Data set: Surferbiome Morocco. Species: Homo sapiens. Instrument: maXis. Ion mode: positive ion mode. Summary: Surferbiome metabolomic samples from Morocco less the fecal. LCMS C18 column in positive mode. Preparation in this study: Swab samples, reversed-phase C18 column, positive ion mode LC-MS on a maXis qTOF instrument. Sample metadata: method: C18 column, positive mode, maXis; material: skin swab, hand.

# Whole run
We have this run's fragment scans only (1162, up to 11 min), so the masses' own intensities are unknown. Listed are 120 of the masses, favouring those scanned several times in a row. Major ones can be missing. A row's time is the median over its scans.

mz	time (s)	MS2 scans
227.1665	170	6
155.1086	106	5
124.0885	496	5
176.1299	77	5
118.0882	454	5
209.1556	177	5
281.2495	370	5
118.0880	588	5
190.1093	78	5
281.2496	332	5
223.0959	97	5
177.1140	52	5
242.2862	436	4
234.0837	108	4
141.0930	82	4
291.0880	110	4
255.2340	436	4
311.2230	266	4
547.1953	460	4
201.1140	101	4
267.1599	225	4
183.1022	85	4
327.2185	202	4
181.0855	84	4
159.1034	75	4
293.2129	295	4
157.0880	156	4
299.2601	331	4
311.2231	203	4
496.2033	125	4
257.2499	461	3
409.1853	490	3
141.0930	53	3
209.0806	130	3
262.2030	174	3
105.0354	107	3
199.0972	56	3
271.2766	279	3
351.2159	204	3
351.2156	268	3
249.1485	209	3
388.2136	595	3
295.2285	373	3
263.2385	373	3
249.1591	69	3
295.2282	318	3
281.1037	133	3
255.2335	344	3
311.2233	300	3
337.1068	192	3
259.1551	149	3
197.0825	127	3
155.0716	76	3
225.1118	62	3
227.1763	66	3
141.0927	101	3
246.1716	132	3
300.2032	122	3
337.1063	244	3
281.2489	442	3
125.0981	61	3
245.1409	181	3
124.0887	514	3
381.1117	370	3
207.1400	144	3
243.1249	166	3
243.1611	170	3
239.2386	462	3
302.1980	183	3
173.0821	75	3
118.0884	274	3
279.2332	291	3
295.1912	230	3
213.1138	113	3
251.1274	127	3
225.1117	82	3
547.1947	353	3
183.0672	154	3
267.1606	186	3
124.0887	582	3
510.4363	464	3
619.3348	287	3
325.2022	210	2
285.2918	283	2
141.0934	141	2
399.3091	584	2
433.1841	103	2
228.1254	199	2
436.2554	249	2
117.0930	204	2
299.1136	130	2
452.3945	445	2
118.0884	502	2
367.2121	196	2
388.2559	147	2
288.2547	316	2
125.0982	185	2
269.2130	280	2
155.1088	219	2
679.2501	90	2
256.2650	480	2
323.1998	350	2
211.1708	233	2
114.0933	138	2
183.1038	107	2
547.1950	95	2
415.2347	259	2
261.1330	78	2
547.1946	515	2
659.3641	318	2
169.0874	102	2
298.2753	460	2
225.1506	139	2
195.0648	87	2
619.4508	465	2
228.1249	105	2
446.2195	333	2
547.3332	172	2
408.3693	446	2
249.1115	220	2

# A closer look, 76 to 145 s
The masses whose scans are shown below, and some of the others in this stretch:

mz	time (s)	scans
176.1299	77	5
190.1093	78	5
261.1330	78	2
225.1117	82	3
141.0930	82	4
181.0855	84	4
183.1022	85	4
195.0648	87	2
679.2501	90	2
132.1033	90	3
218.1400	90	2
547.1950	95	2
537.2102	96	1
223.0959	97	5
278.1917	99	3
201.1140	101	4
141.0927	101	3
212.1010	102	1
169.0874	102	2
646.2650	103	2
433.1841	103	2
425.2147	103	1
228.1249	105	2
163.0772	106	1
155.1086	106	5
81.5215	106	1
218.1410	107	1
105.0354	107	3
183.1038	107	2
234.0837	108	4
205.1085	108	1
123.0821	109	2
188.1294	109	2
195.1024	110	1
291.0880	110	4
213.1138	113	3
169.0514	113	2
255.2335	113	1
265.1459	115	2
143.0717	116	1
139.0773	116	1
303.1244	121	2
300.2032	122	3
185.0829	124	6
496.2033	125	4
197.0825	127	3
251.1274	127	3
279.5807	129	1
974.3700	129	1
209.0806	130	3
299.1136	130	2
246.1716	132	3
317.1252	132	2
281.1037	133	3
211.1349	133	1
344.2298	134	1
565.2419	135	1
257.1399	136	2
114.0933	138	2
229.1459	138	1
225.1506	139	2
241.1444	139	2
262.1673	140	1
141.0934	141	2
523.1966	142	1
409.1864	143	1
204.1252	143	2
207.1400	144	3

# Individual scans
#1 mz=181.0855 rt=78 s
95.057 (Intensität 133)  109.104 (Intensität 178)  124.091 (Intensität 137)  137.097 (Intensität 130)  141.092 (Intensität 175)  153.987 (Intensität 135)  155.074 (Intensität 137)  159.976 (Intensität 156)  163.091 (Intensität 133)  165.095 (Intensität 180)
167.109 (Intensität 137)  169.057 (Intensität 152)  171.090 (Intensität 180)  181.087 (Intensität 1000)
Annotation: The ion is C8H14NaO3+. Another ion of the same compound would help confirm this. Some main peaks are unassigned, so the spectrum may be mixed.

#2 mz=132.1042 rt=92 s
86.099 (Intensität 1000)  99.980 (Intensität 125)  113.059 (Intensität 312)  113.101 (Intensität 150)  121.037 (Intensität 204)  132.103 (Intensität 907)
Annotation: Likely formula C6H13NO2 ([M+H]+, ion C6H14NO2+). Likely class: Carboxylic acids and derivatives. A better scan would help confirm this.
Peak formulas, by exact mass:
132.103 C6H14NO2+ (precursor)
86.099 C5H12N+ (loss of CH2O2)
Possible structures for C6H13NO2 [M+H]+ (probability):
Leucine, CC(C)CC(N)C(=O)O 0.19
Isoleucine, CCC(C)C(N)C(=O)O 0.04
something else 0.77

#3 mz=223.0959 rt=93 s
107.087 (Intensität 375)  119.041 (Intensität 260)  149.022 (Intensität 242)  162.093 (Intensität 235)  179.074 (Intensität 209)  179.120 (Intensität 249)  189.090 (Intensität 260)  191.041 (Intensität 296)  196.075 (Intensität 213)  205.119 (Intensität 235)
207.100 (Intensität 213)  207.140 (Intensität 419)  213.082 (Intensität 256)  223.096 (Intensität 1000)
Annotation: By mass alone: 107.087 C8H11+.

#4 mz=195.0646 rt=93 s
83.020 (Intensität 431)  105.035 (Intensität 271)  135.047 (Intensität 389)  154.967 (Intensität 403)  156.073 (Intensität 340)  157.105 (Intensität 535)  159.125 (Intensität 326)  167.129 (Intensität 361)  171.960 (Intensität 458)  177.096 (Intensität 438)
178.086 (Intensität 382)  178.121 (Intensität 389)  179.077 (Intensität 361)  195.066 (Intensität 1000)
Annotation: Ion formula probably C8H12NaO4+. Another ion of the same compound would help confirm this. Some main peaks are unassigned, so the spectrum may be mixed.

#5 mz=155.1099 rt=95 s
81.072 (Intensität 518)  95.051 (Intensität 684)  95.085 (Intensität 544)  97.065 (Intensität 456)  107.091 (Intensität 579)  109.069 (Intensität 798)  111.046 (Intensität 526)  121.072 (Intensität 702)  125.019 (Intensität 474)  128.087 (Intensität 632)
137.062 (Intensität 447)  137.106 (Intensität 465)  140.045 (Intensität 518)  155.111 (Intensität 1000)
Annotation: By mass alone: 81.072 C6H9+.

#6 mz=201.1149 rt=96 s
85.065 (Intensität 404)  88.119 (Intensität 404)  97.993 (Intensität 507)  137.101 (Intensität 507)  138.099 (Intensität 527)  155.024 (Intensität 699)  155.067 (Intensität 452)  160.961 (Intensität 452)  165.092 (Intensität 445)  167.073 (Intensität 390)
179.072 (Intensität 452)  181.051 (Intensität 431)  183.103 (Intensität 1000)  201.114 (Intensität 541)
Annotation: Ion formula probably C10H17O4+. A better scan would help confirm this. Some main peaks are unassigned, so the spectrum may be mixed.

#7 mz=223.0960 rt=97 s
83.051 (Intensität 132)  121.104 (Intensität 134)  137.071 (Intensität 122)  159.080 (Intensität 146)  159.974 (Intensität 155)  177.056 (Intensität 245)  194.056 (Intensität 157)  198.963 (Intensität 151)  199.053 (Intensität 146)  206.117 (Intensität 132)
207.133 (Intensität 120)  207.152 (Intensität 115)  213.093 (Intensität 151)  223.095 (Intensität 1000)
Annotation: Precursor loses C2H6O to 177.056, CH2O2 + H2O to 159.080.

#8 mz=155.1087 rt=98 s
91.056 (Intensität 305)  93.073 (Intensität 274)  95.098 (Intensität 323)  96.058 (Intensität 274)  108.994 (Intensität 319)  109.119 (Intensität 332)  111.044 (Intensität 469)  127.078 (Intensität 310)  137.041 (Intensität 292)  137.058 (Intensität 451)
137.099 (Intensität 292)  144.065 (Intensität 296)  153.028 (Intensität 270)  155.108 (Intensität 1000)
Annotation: Ion formula probably C9H15O2+. Some main peaks are unassigned, so the spectrum may be mixed.

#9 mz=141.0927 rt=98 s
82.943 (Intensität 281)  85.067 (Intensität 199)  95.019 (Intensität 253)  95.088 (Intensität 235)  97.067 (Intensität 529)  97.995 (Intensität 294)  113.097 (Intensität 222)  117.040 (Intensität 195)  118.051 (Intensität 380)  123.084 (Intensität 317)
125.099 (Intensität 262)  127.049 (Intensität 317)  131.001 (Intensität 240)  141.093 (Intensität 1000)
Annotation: Ion formula probably C8H13O2+.

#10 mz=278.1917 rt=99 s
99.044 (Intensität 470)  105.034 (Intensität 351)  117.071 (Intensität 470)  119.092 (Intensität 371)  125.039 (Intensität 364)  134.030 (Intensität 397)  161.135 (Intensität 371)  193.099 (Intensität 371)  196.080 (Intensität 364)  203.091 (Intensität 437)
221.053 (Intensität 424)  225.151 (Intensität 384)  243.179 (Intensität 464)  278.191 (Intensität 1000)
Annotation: Ion formula probably C20H24N+. A better scan would help confirm this. Some main peaks are unassigned, so the spectrum may be mixed.

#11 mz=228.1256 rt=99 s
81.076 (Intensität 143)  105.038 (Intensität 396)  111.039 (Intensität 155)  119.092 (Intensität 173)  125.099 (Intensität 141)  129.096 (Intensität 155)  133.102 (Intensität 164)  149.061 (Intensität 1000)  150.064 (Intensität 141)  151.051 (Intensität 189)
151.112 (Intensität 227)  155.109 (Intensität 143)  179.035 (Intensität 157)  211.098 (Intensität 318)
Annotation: Ion formula probably C11H18NO4+.

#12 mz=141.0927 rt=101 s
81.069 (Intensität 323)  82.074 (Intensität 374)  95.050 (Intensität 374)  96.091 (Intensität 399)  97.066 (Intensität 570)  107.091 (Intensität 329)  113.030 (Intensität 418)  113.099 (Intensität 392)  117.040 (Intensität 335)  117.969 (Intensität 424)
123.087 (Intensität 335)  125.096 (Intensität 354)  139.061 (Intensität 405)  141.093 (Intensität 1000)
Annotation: Ion formula probably C8H13O2+. Some main peaks are unassigned, so the spectrum may be mixed.

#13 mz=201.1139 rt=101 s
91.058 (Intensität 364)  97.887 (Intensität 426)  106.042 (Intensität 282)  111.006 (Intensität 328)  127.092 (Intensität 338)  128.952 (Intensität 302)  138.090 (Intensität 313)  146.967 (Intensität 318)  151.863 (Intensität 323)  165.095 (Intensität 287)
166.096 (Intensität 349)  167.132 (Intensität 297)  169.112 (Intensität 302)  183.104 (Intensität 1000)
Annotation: Ion formula probably C10H17O4+. Some main peaks are unassigned, so the spectrum may be mixed.

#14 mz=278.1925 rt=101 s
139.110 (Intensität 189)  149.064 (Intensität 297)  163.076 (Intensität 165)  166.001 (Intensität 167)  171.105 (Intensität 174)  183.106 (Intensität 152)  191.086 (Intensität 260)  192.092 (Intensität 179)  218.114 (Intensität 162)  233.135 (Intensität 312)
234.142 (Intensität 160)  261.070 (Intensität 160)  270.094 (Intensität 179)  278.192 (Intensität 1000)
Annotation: Ion formula probably C20H24N+. Some main peaks are unassigned, so the spectrum may be mixed.

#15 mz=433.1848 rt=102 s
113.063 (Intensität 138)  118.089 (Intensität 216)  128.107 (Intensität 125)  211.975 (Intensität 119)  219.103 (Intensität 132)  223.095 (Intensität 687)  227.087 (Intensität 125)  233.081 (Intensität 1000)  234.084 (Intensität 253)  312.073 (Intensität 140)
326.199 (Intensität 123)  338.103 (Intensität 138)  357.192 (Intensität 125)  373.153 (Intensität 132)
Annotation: By mass alone: 118.089 C5H12NO2+.

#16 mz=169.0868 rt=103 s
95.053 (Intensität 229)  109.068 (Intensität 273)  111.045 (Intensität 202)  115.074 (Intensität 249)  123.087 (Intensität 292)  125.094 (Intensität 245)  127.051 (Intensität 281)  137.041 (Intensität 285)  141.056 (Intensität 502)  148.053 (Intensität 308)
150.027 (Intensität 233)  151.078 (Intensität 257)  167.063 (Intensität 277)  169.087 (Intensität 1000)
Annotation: Likely formula C9H12O3 ([M+H]+, ion C9H13O3+).

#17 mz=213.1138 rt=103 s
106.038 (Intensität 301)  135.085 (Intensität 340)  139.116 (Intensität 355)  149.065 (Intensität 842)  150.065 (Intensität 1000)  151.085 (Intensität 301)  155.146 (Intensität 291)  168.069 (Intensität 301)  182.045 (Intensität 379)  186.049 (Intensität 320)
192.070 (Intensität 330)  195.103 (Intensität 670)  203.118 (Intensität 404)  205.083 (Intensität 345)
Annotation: Ion formula probably C11H17O4+. A better scan would help confirm this. Some main peaks are unassigned, so the spectrum may be mixed.

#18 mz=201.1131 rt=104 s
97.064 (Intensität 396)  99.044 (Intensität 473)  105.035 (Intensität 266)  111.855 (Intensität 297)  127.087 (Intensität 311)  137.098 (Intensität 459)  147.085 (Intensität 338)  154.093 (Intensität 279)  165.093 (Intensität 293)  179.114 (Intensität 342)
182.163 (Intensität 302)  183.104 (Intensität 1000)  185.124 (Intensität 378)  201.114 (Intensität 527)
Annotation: Ion formula probably C10H17O4+.

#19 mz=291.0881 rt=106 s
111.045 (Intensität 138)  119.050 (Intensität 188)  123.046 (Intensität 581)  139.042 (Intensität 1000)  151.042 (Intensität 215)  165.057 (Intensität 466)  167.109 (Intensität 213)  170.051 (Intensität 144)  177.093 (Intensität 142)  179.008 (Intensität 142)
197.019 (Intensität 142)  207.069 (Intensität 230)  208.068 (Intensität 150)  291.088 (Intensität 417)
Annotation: The ion is C15H15O6+.

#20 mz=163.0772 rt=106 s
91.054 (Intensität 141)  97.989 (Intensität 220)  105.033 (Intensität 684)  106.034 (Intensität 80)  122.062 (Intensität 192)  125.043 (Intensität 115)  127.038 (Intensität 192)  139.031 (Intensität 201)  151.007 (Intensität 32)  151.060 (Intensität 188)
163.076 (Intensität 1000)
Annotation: Ion formula probably C10H11O2+.

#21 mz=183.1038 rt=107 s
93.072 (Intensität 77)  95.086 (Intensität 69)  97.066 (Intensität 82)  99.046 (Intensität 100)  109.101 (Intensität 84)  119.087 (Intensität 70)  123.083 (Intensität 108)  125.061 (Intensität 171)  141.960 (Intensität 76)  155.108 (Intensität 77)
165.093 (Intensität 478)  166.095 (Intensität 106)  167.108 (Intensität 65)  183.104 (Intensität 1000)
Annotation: The ion is C10H15O3+.
Peak formulas, by exact mass:
183.104 C10H15O3+ (precursor)
165.093 C10H13O2+ (loss of H2O)
155.108 C9H15O2+ (loss of CO)
125.061 C7H9O2+ (loss of C3H6O)
123.083 C8H11O+ (loss of C2H4O2)
119.087 C9H11+ (loss of CH2O2 + H2O)
109.101 C8H13+ (loss of C2H2O3)
99.046 C5H7O2+ (loss of C5H8O)
97.066 C6H9O+ (loss of C4H6O2)
95.086 C7H11+ (loss of C3H4O3)
93.072 C7H9+ (loss of C3H6O3)

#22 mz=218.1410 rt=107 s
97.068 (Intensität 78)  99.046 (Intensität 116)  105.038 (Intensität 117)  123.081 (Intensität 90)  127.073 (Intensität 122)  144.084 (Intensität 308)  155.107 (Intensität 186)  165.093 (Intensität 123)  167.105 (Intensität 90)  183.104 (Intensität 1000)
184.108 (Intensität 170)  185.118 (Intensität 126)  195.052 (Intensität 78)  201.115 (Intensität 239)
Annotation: Likely formula C10H16O4 ([M+NH4]+, ion C10H20NO4+).
Peak formulas, by exact mass:
201.115 C10H17O4+ (loss of NH3)
183.104 C10H15O3+ (loss of H2O + NH3)
165.093 C10H13O2+ (loss of 2 H2O + NH3)
155.107 C9H15O2+ (loss of CH5NO2)
123.081 C8H11O+
99.046 C5H7O2+
Possible structures for C10H16O4 [M+NH4]+ (probability):
6,9-dioxo-decanoic acid, CC(=O)CCC(=O)CCCCC(=O)O 0.22
something else 0.78

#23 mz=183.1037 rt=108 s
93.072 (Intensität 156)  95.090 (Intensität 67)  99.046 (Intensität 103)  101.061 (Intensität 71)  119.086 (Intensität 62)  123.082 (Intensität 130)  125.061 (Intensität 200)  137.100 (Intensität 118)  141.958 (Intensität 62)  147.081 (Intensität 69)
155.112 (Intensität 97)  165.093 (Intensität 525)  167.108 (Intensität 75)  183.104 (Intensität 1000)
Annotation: Appears at about the same time as scan 22, and together they fit one molecule, C10H16O4, as [M+NH4]+ there and [M+H-H2O]+ here. So this ion is probably C10H15O3+.
Peak formulas, by exact mass:
183.104 C10H15O3+ (precursor)
165.093 C10H13O2+ (loss of H2O)
147.081 C10H11O+ (loss of 2 H2O)
125.061 C7H9O2+ (loss of C3H6O)
123.082 C8H11O+ (loss of C2H4O2)
119.086 C9H11+ (loss of CH2O2 + H2O)
101.061 C5H9O2+ (loss of C5H6O)
99.046 C5H7O2+ (loss of C5H8O)
93.072 C7H9+ (loss of C3H6O3)

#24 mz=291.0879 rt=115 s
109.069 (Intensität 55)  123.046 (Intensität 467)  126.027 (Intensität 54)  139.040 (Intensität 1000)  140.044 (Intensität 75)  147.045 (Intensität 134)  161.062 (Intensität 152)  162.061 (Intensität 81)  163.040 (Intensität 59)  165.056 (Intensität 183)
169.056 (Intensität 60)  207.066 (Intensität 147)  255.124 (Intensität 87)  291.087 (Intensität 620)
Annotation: C15H14O6, [M+H]+: epicatechin or an isomer (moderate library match). C1(O)Cc2c(O)cc(O)cc2OC1c1ccc(O)c(O)c1 Could also be 3`,4,4`,5,7-Pentahydroxyflavan (Oc1cc(O)c2c(c1)OC(c1ccc(O)c(O)c1)CC2O). Class: Phenylpropanoids and polyketides / Flavonoids.
Peak formulas, by exact mass:
291.087 C15H15O6+ (precursor)
207.066 C11H11O4+ (loss of C4H4O2)
165.056 C9H9O3+
163.040 C9H7O3+
161.062 C10H9O2+
147.045 C9H7O2+
139.040 C7H7O3+
123.046 C7H7O2+

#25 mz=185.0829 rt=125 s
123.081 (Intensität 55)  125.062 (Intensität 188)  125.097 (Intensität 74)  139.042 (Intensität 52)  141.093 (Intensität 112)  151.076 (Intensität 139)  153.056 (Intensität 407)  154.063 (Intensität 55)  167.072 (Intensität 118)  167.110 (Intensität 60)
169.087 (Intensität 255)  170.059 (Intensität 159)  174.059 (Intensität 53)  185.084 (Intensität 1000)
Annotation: The ion is C9H13O4+. Possibly formed in the source.
Peak formulas, by exact mass:
167.072 C9H11O3+ (loss of H2O)
153.056 C8H9O3+ (loss of CH4O)
141.093 C8H13O2+ (loss of CO2)
139.042 C7H7O3+ (loss of C2H6O)
125.062 C7H9O2+ (loss of C2H4O2)
123.081 C8H11O+ (loss of CH2O3)

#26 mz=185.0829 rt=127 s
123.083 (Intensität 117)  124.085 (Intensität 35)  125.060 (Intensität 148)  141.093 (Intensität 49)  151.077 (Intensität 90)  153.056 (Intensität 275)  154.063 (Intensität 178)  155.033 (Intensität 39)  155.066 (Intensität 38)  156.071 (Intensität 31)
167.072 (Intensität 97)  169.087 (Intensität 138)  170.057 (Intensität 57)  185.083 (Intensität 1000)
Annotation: The ion is C9H13O4+. Possibly formed in the source.
Peak formulas, by exact mass:
185.083 C9H13O4+ (precursor)
167.072 C9H11O3+ (loss of H2O)
153.056 C8H9O3+ (loss of CH4O)
141.093 C8H13O2+ (loss of CO2)
125.060 C7H9O2+ (loss of C2H4O2)
123.083 C8H11O+ (loss of CH2O3)

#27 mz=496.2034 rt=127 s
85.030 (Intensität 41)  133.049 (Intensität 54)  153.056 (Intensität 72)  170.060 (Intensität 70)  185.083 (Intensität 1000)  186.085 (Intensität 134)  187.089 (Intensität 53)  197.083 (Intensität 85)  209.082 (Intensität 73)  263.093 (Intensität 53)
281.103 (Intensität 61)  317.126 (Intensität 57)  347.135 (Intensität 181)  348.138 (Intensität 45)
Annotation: The ion is C20H34NO13+.
Peak formulas, by exact mass:
347.135 C15H23O9+
317.126 C14H21O8+
263.093 C14H15O5+
209.082 C11H13O4+
197.083 C10H13O4+
185.083 C9H13O4+
170.060 C11H8NO+
153.056 C8H9O3+
85.030 C4H5O2+

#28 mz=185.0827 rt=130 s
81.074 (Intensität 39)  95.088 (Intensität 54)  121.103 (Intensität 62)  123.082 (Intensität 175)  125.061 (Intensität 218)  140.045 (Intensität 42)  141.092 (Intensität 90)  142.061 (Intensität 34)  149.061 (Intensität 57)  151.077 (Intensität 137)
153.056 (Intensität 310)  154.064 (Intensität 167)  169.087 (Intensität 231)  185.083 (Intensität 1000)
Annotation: The ion is C9H13O4+. Possibly formed in the source.
Peak formulas, by exact mass:
185.083 C9H13O4+ (precursor)
153.056 C8H9O3+ (loss of CH4O)
149.061 C9H9O2+ (loss of 2 H2O)
141.092 C8H13O2+ (loss of CO2)
125.061 C7H9O2+ (loss of C2H4O2)
123.082 C8H11O+ (loss of CH2O3)

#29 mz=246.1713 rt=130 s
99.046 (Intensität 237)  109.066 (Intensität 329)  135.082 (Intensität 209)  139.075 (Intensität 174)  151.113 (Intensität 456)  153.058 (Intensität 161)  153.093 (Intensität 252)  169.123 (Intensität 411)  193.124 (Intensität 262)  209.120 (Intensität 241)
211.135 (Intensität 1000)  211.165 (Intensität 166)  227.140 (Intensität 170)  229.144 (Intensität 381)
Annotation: The ion is C12H24NO4+.
Peak formulas, by exact mass:
229.144 C12H21O4+ (loss of NH3)
211.135 C12H19O3+ (loss of H2O + NH3)
193.124 C12H17O2+ (loss of 2 H2O + NH3)
169.123 C10H17O2+ (loss of C2H7NO2)
153.093 C9H13O2+
151.113 C10H15O+
135.082 C9H11O+
109.066 C7H9O+
99.046 C5H7O2+

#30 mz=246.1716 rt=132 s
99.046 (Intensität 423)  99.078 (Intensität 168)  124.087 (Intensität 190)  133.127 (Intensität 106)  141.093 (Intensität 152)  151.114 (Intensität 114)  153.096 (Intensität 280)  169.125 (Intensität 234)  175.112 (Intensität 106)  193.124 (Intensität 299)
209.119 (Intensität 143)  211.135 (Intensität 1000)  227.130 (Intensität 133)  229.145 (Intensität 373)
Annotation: The ion is C12H24NO4+.
Peak formulas, by exact mass:
229.145 C12H21O4+ (loss of NH3)
211.135 C12H19O3+ (loss of H2O + NH3)
193.124 C12H17O2+ (loss of 2 H2O + NH3)
175.112 C12H15O+
169.125 C10H17O2+ (loss of C2H7NO2)
151.114 C10H15O+
141.093 C8H13O2+
99.046 C5H7O2+

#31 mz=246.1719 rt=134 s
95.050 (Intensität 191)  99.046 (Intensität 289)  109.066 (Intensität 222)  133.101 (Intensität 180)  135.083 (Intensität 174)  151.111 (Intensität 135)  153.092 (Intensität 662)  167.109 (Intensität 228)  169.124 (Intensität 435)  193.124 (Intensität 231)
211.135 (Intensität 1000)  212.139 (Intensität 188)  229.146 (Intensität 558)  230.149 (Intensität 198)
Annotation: Likely formula C12H20O4 ([M+NH4]+, ion C12H24NO4+).
Peak formulas, by exact mass:
229.146 C12H21O4+ (loss of NH3)
211.135 C12H19O3+ (loss of H2O + NH3)
193.124 C12H17O2+ (loss of 2 H2O + NH3)
169.124 C10H17O2+ (loss of C2H7NO2)
167.109 C10H15O2+
153.092 C9H13O2+
135.083 C9H11O+
133.101 C10H13+
109.066 C7H9O+
99.046 C5H7O2+
95.050 C6H7O+

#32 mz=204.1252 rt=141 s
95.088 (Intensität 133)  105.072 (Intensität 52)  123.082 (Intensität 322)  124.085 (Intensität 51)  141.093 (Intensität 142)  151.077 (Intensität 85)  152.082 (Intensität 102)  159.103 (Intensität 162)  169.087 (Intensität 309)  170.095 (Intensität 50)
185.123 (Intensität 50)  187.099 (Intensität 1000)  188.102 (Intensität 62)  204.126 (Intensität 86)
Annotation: Likely formula C9H14O4 ([M+NH4]+, ion C9H18NO4+).
Peak formulas, by exact mass:
204.126 C9H18NO4+ (precursor)
187.099 C9H15O4+ (loss of NH3)
169.087 C9H13O3+ (loss of H2O + NH3)
159.103 C8H15O3+ (loss of CH3NO)
151.077 C9H11O2+ (loss of 2 H2O + NH3)
141.093 C8H13O2+ (loss of CH5NO2)
123.082 C8H11O+
105.072 C8H9+
95.088 C7H11+
Possible structures for C9H14O4 [M+NH4]+ (probability):
5-(2-Methylpropyl)tetrahydro-2-oxo-3-furancarboxylic acid, CC(C)CC1CC(C(=O)O)C(=O)O1 0.12
5-Butyltetrahydro-2-oxo-3-furancarboxylic acid, CCCCC1CC(C(=O)O)C(=O)O1 0.05
3-(Carboxymethyl)-2,2-dimethylcyclobutanecarboxylic acid, CC1(C)C(CC(=O)O)CC1C(=O)O 0.03
4-butyl-5-oxooxolane-2-carboxylic acid, CCCCC1CC(C(=O)O)OC1=O 0.03
something else 0.77

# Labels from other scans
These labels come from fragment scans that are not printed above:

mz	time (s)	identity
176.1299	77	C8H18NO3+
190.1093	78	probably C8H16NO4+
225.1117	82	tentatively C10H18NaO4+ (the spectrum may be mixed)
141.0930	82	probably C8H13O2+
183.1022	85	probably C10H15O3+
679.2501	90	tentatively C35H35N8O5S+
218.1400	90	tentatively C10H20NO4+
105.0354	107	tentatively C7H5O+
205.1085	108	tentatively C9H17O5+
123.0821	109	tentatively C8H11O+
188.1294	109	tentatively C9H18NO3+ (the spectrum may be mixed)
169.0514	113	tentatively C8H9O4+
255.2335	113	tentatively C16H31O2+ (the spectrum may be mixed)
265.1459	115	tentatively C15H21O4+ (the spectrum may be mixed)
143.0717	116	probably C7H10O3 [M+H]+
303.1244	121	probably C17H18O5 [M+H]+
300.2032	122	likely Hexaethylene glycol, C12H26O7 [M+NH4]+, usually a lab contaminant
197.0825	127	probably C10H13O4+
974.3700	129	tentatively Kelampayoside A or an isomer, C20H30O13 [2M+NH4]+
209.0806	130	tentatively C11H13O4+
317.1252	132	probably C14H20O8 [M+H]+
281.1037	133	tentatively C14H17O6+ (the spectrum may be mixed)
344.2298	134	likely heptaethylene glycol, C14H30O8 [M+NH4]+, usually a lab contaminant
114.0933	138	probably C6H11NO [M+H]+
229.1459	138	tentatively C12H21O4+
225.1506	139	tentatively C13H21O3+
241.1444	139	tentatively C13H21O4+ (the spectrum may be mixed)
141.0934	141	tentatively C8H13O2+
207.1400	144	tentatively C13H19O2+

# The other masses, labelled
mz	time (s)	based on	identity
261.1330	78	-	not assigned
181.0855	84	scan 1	probably C8H14NaO3+ (the spectrum may be mixed)
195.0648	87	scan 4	tentatively C8H12NaO4+ (the spectrum may be mixed)
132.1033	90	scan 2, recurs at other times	probably C6H13NO2 [M+H]+ (perhaps background, or a peak's tail)
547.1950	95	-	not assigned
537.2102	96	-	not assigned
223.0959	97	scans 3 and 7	not assigned
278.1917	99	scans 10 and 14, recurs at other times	tentatively C20H24N+ (the spectrum may be mixed) (perhaps background, or a peak's tail)
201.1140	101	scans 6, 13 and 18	tentatively C10H17O4+ (the spectrum may be mixed)
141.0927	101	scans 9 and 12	tentatively C8H13O2+
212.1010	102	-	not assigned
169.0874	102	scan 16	probably C9H12O3 [M+H]+
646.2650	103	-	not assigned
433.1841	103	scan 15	not assigned
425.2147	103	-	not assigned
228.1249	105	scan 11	tentatively C11H18NO4+
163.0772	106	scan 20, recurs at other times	tentatively C10H11O2+ (perhaps background, or a peak's tail)
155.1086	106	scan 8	tentatively C9H15O2+ (the spectrum may be mixed)
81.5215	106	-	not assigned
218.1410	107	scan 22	probably C10H16O4 [M+NH4]+
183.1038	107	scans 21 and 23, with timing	probably [M+H-H2O]+ of the molecule that gives 218.1410 (C10H16O4)
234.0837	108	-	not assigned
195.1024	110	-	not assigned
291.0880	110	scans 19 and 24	tentatively epicatechin or an isomer, C15H14O6 [M+H]+
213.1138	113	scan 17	tentatively C11H17O4+ (the spectrum may be mixed)
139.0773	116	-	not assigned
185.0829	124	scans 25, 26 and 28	C9H13O4+
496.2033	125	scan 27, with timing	probably [M+NH4]+ of the molecule that gives 974.3700 (tentatively Kelampayoside A or an isomer)
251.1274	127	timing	probably [M+Na]+ of the molecule that gives 246.1716 (C12H20O4)
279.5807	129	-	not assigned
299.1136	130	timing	probably [M+H-H2O]+ of the molecule that gives 317.1252 (C14H20O8)
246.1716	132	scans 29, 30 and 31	probably C12H20O4 [M+NH4]+
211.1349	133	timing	probably [M+H-H2O]+ of the molecule that gives 246.1716 (C12H20O4)
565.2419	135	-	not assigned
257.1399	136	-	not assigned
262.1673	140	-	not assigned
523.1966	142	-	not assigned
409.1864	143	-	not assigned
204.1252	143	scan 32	probably C9H14O4 [M+NH4]+

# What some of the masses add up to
- At 107 s, 2 masses probably come from one molecule, C10H16O4: 218.1410 [M+NH4]+ and 183.1038 [M+H-H2O]+.
- At 129 s, 2 masses probably come from one molecule, tentatively Kelampayoside A or an isomer (C20H30O13): 974.3700 [2M+NH4]+ and 496.2033 [M+NH4]+.
- At 132 s, 3 masses probably come from one molecule, C12H20O4: 246.1716 [M+NH4]+, 251.1274 [M+Na]+ and 211.1349 [M+H-H2O]+.
- At 132 s, 2 masses probably come from one molecule, C14H20O8: 317.1252 [M+H]+ and 299.1136 [M+H-H2O]+.